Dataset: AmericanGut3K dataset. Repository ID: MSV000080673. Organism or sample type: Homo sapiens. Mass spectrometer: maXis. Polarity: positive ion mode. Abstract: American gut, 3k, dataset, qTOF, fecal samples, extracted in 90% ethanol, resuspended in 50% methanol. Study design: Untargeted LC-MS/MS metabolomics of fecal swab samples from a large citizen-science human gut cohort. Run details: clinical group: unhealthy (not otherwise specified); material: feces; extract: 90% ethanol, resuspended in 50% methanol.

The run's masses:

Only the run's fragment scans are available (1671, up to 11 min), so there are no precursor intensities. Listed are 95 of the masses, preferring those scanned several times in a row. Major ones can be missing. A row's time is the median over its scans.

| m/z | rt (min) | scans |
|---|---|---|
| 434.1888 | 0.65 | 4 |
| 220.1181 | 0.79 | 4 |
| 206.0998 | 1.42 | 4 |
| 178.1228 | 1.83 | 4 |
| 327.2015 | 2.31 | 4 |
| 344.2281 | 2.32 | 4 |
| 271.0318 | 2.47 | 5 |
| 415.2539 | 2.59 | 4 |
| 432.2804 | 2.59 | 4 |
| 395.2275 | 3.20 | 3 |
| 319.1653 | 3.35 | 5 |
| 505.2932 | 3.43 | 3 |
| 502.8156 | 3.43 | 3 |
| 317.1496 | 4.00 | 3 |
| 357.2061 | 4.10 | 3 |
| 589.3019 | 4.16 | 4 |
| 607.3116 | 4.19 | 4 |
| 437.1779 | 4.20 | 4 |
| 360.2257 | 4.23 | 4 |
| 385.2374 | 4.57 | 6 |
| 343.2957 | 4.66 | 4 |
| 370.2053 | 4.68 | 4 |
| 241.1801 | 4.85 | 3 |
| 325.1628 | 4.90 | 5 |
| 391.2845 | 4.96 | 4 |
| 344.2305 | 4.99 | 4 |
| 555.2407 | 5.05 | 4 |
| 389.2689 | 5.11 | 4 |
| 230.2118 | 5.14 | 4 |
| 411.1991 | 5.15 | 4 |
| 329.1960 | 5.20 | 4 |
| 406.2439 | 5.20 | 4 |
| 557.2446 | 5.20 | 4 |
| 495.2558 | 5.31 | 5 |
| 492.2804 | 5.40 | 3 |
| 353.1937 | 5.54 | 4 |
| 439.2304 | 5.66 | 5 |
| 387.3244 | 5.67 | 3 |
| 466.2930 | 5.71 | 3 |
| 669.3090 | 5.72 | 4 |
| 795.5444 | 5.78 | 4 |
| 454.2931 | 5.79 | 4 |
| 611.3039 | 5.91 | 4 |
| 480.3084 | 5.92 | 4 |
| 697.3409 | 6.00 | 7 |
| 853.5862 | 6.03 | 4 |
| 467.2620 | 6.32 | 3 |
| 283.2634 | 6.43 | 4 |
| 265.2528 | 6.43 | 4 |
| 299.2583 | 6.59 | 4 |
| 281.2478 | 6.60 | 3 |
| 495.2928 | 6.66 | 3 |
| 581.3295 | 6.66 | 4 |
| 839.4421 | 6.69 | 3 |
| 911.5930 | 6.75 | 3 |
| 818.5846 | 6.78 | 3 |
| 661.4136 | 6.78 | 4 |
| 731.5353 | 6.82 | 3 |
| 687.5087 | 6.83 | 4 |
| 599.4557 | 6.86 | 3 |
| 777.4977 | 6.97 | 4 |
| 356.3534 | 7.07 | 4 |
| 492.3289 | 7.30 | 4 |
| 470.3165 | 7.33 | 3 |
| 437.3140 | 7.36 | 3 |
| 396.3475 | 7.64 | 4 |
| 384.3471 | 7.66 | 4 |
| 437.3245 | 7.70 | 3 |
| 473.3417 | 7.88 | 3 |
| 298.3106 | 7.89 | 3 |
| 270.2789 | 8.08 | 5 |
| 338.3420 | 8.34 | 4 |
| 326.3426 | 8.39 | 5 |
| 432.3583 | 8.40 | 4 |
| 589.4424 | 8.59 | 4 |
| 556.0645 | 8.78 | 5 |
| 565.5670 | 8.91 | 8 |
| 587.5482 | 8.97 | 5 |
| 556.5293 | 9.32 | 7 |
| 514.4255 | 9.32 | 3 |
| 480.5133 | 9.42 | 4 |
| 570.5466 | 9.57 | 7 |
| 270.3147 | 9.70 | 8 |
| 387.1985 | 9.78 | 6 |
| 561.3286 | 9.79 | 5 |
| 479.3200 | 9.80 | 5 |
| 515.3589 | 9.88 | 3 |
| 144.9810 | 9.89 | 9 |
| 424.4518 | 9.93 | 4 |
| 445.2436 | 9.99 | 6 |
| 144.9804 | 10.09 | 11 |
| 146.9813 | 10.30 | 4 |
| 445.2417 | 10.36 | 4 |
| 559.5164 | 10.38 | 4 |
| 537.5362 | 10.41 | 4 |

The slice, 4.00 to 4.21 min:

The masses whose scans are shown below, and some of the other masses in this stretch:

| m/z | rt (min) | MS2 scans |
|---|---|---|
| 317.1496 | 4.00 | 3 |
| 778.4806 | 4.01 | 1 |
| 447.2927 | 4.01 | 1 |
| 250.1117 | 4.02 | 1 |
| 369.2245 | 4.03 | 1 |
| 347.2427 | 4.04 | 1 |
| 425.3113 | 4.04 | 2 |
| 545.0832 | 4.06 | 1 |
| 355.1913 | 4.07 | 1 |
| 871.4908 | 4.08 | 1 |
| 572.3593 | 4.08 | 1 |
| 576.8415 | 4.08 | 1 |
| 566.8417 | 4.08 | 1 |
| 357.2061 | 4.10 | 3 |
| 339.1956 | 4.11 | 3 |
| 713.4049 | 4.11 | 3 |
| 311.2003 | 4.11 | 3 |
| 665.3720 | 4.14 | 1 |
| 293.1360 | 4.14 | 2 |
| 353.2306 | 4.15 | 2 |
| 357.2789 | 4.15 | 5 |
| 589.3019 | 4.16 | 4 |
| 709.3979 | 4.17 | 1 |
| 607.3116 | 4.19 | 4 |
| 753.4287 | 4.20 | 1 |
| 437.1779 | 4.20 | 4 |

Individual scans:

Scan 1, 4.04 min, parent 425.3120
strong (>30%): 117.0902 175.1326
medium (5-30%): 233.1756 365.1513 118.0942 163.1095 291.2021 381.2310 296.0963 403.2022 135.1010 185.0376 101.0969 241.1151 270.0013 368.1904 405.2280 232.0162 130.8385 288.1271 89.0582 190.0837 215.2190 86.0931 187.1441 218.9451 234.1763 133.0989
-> Tentatively PPG (7), CC(O)COC(C)COC(C)COC(C)COC(C)COC(C)COC(C)CO (C21H44O8, [M+H]+). (p = 0.53).
Candidates for C21H44O8 [M+H]+, with the chance of each:
0.53 PPG (7), CC(O)COC(C)COC(C)COC(C)COC(C)COC(C)COC(C)CO
0.10 CC(O)COCC(C)OCC(C)OCC(C)OCC(C)OCC(C)OCC(C)O
0.37 something else
Peak assignments:
101.0969: C6H13O+
117.0902: C6H13O2+
135.1010: C6H15O3+
175.1326: C9H19O3+
233.1756: C12H25O4+

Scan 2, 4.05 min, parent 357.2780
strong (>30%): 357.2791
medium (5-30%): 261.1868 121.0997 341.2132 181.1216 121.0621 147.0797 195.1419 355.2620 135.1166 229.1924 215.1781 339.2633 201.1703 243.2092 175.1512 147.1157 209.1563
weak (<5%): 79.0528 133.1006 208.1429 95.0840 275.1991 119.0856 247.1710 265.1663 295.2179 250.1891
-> Composition C24H37O2+; not identified further.

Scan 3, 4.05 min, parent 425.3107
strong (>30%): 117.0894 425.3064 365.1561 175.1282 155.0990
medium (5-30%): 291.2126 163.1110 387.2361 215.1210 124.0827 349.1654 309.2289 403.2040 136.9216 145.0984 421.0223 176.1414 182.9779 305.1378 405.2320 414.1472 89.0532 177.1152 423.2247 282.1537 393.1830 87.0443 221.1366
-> Best ion formula, uncertain: C21H45O8+.

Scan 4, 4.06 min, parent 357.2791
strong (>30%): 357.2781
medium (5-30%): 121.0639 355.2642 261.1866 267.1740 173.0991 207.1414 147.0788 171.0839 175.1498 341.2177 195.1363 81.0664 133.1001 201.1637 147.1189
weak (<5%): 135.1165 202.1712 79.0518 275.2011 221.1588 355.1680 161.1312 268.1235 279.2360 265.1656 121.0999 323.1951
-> Best ion formula, uncertain: C24H37O2+.

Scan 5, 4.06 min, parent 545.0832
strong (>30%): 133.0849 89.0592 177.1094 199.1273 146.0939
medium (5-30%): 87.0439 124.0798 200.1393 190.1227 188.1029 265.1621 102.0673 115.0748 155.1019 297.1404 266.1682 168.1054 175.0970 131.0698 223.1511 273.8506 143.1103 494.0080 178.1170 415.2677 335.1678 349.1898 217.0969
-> Small ions: 89.0592 C4H9O2+, 87.0439 C4H7O2+. Often a marker: 89.0592 (polyethylene glycol unit); isomers are possible.

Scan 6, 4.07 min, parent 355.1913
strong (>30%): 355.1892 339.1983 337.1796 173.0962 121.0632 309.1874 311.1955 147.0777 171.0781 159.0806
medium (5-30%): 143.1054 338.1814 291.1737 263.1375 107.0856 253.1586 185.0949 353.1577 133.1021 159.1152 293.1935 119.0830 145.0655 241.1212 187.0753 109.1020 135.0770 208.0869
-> Best ion formula, uncertain: C22H27O4+. A better scan would help confirm this.

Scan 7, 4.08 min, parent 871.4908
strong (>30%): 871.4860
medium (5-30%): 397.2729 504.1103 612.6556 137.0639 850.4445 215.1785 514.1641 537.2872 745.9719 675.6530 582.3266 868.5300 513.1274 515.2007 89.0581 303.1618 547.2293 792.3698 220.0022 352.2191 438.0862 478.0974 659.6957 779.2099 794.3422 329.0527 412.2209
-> Best ion formula, uncertain: C39H76NaO19+. Another ion of the same compound would help confirm this.

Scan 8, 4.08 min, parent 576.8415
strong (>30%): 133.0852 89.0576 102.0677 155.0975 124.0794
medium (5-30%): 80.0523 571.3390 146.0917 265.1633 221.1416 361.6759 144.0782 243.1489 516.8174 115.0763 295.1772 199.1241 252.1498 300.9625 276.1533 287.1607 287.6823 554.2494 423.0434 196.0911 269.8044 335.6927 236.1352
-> Neutral losses: C2H4O2 to 516.8174. Small ions: 146.0917 C5H12N3O2+.

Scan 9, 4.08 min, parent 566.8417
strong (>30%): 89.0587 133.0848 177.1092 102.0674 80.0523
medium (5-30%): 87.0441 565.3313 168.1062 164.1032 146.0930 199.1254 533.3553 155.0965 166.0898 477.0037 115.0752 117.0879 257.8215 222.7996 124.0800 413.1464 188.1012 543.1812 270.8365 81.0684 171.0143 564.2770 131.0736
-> Small ions: 89.0587 C4H9O2+, 87.0441 C4H7O2+. Often a marker: 89.0587 (polyethylene glycol unit); isomers are possible.

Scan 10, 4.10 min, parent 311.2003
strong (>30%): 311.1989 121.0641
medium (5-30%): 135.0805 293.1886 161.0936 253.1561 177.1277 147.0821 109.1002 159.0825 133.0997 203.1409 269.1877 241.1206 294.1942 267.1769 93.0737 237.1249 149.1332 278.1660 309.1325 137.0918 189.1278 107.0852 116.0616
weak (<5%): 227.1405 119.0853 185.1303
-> Composition C21H27O2+; not identified further. A better scan would help confirm this. (p = 0.95).
Candidates for C21H26O2 [M+H]+, with the chance of each:
0.17 CC(=O)C1=CCC2C3CCC4=CC(=O)C=CC4(C)C3CCC12C
0.06 CC=C1C(=O)CC2C3CCC4=CC(=O)C=CC4(C)C3CCC12C
0.04 C#CC1(O)CCC2C3CCc4cc(O)cc(C)c4C3CCC21C
0.73 something else
Peak assignments:
107.0852: C8H11+
109.1002: C8H13+
119.0853: C9H11+
121.0641: C8H9O+
135.0805: C9H11O+
177.1277: C12H17O+
189.1278: C13H17O+
241.1206: C16H17O2+ (loss of C5H10)
269.1877: C19H25O+ (loss of C2H2O)
278.1660: C20H22O+•
293.1886: C21H25O+ (loss of H2O)
311.1989: precursor

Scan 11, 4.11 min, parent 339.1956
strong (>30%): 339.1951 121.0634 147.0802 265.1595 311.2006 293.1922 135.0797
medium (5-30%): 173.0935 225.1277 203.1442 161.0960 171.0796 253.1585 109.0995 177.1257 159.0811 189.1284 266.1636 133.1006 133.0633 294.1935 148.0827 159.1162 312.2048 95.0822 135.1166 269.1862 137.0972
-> Composition C22H27O3+; not identified further. (p = 1.00).
Peak assignments:
133.1006: C10H13+
135.0797: C9H11O+
135.1166: C10H15+
147.0802: C10H11O+
159.0811: C11H11O+
159.1162: C12H15+
161.0960: C11H13O+
171.0796: C12H11O+
225.1277: C16H17O+
253.1585: C18H21O+ (loss of C4H6O2)
265.1595: C19H21O+ (loss of C3H6O2)
311.2006: C21H27O2+ (loss of CO)
339.1951: precursor

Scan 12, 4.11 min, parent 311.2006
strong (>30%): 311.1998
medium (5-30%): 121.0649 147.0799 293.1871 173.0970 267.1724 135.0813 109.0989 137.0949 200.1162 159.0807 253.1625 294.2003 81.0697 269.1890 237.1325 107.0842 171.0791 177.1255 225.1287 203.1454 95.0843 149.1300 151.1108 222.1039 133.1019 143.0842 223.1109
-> Composition C21H27O2+; not identified further. A better scan would help confirm this. (p = 0.96).
Candidates, with the chance of each:
0.16 CC(=O)C1=CCC2C3CCC4=CC(=O)C=CC4(C)C3CCC12C as [M+H]+
0.03 CC(=O)C1CCC2(O)C3CCC4=CC(=O)C=CC4(C)C3CCC12C as [M+H-H2O]+
0.81 something else
Peak assignments:
81.0697: C6H9+
95.0843: C7H11+
121.0649: C8H9O+
133.1019: C10H13+
137.0949: C9H13O+
143.0842: C11H11+
147.0799: C10H11O+
151.1108: C10H15O+
159.0807: C11H11O+
171.0791: C12H11O+
222.1039: C16H14O+•
223.1109: C16H15O+ (loss of C5H12O)
267.1724: C19H23O+ (loss of C2H4O)
269.1890: C19H25O+ (loss of C2H2O)
311.1998: precursor

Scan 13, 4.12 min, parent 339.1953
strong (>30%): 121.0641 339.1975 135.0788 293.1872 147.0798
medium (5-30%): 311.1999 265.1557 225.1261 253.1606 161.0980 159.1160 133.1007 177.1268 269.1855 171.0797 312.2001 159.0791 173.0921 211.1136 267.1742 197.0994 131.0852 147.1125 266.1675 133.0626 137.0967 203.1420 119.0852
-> Neutral losses: CO to 311.1999. Small ions: 159.1160 C12H15+, 147.1125 C6H15N2O2+, 137.0967 C9H13O+, 133.1007 C10H13+, 131.0852 C10H11+, 119.0852 C9H11+.

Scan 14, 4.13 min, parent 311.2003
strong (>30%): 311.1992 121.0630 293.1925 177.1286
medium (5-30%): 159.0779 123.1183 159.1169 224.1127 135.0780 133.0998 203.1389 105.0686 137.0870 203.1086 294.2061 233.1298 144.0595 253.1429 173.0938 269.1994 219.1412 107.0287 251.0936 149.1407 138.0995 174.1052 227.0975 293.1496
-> Composition C21H27O2+; not identified further. A better scan would help confirm this. Some main peaks are unassigned, so the spectrum may be mixed.

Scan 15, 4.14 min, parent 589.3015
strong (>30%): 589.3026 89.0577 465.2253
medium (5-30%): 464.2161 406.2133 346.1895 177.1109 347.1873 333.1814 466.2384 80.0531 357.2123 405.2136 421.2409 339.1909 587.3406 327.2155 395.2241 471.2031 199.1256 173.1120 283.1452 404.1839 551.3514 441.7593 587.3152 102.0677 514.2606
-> C33H41N4O6+; most likely C33H40N4O6 as [M+H]+. No structure assigned. (p = 0.70). Class: Tetrapyrroles and derivatives. A better scan would help confirm this.
Peak assignments:
283.1452: C17H19N2O2+
333.1814: C18H25N2O4+
339.1909: C17H27N2O5+
346.1895: C22H24N3O+
357.2123: C16H29N4O5+
404.1839: C25H26NO4+
405.2136: C20H29N4O5+
421.2409: C21H33N4O5+
464.2161: C26H30N3O5+
465.2253: C28H33O6+
466.2384: C31H32NO3+
514.2606: C32H36NO5+ (loss of CH5N3O)
589.3026: precursor

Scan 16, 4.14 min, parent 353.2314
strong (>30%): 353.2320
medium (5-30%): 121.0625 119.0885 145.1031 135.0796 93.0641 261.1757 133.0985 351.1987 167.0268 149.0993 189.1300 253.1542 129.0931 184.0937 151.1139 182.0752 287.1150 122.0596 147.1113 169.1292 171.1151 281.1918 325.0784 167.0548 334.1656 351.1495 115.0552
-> Best ion formula, uncertain: C20H33O5+. Some main peaks are unassigned, so the spectrum may be mixed.

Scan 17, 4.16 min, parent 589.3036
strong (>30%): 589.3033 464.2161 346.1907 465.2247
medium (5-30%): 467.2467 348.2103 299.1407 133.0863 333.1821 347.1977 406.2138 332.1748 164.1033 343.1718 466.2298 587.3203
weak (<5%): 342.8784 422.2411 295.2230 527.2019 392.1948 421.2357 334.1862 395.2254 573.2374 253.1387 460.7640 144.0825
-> Best ion formula, uncertain: C33H41N4O6+. (p = 0.54).
Candidates for C33H40N4O6 [M+H]+, with the chance of each:
0.43 C=CC1=C(C)C(CC2=NC(=Cc3[nH]c(CC4NC(=O)C(C)=C4CC)c(C)c3CCC(=O)O)C(CCC(=O)O)=C2C)NC1=O
0.57 something else
Peak assignments:
164.1033: C5H14N3O3+
253.1387: C9H21N2O6+
295.2230: C13H31N2O5+
332.1748: C21H22N3O+
343.1718: C15H25N3O6+•
346.1907: C22H24N3O+
348.2103: C15H30N3O6+
392.1948: C23H26N3O3+
422.2411: C25H32N3O3+
464.2161: C26H30N3O5+
465.2247: C28H33O6+
467.2467: C31H33NO3+•
589.3033: precursor

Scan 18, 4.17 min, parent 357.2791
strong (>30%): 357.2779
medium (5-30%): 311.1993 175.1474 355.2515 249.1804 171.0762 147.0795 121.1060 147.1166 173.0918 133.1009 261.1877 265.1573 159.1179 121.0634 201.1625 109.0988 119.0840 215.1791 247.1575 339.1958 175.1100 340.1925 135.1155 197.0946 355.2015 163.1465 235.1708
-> Best ion formula, uncertain: C24H37O2+.

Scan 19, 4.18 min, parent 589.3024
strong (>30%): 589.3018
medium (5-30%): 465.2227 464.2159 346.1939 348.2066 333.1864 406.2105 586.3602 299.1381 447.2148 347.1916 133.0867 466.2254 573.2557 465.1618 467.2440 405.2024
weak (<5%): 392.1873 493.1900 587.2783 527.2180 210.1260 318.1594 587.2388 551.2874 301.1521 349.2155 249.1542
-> C33H41N4O6+; most likely C33H40N4O6 as [M+H]+. No structure assigned. A better scan would help confirm this. (p = 0.77).
Candidates for C33H40N4O6 [M+H]+, with the chance of each:
0.27 C=CC1=C(C)C(CC2=NC(=Cc3[nH]c(CC4NC(=O)C(C)=C4CC)c(C)c3CCC(=O)O)C(CCC(=O)O)=C2C)NC1=O
0.04 CCC1=C(C)C(C=c2[nH]c(=Cc3[nH]c(CC4NC(=O)C(C)=C4CC)c(C)c3CCC(=O)O)c(CCC(=O)O)c2C)=NC1=O
0.03 CCC1=C(C)C(=O)N=C1C=c1[nH]c(=Cc2[nH]c(CC3NC(=O)C(CC)=C3C)c(C)c2CCC(=O)O)c(CCC(=O)O)c1C
0.66 something else
Peak assignments:
210.1260: C15H16N+
249.1542: C9H21N4O4+
299.1381: C17H19N2O3+
318.1594: C20H20N3O+
346.1939: C24H26O2+•
347.1916: C14H27N4O6+
348.2066: C22H26N3O+
349.2155: C24H29O2+
405.2024: C21H29N2O6+
406.2105: C24H28N3O3+
447.2148: C28H31O5+
464.2159: C26H30N3O5+
465.2227: C26H31N3O5+•
551.2874: C30H39N4O6+ (loss of C3H2)
589.3018: precursor

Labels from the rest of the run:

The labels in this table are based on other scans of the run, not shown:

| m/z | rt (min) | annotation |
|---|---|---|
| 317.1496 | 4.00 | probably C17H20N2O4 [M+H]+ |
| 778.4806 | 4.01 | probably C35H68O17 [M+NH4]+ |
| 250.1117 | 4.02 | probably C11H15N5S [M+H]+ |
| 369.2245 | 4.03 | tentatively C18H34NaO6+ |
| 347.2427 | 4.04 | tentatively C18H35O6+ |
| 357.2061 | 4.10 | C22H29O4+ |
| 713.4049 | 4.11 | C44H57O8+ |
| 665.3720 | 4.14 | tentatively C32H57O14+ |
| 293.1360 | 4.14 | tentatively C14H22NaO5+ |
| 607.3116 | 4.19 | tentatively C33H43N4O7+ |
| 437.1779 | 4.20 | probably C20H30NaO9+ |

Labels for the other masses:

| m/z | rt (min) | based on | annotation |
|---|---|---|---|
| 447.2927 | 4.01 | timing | probably [M+Na]+ of the molecule that gives 425.3113 (tentatively PPG (7)), usually a lab contaminant |
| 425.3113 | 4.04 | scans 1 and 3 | tentatively PPG (7), C21H44O8 [M+H]+, usually a lab contaminant |
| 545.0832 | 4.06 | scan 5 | unknown |
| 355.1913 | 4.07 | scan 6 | tentatively C22H27O4+ |
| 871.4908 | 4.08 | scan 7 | tentatively C39H76NaO19+ |
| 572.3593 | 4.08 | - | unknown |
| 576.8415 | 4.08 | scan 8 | unknown |
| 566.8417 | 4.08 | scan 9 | unknown |
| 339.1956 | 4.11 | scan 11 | C22H27O3+ |
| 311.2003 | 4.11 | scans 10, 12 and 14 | probably C21H27O2+ |
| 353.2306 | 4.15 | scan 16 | tentatively C20H33O5+ (the spectrum may be mixed) |
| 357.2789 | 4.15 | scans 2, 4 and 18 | probably C24H37O2+ |
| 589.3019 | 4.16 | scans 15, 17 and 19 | probably C33H40N4O6 [M+H]+ |
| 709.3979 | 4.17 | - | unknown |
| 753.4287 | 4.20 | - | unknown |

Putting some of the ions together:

- At 4.04 min, 2 masses probably come from one molecule, tentatively PPG (7) (C21H44O8), usually a lab contaminant: 425.3113 [M+H]+ and 447.2927 [M+Na]+.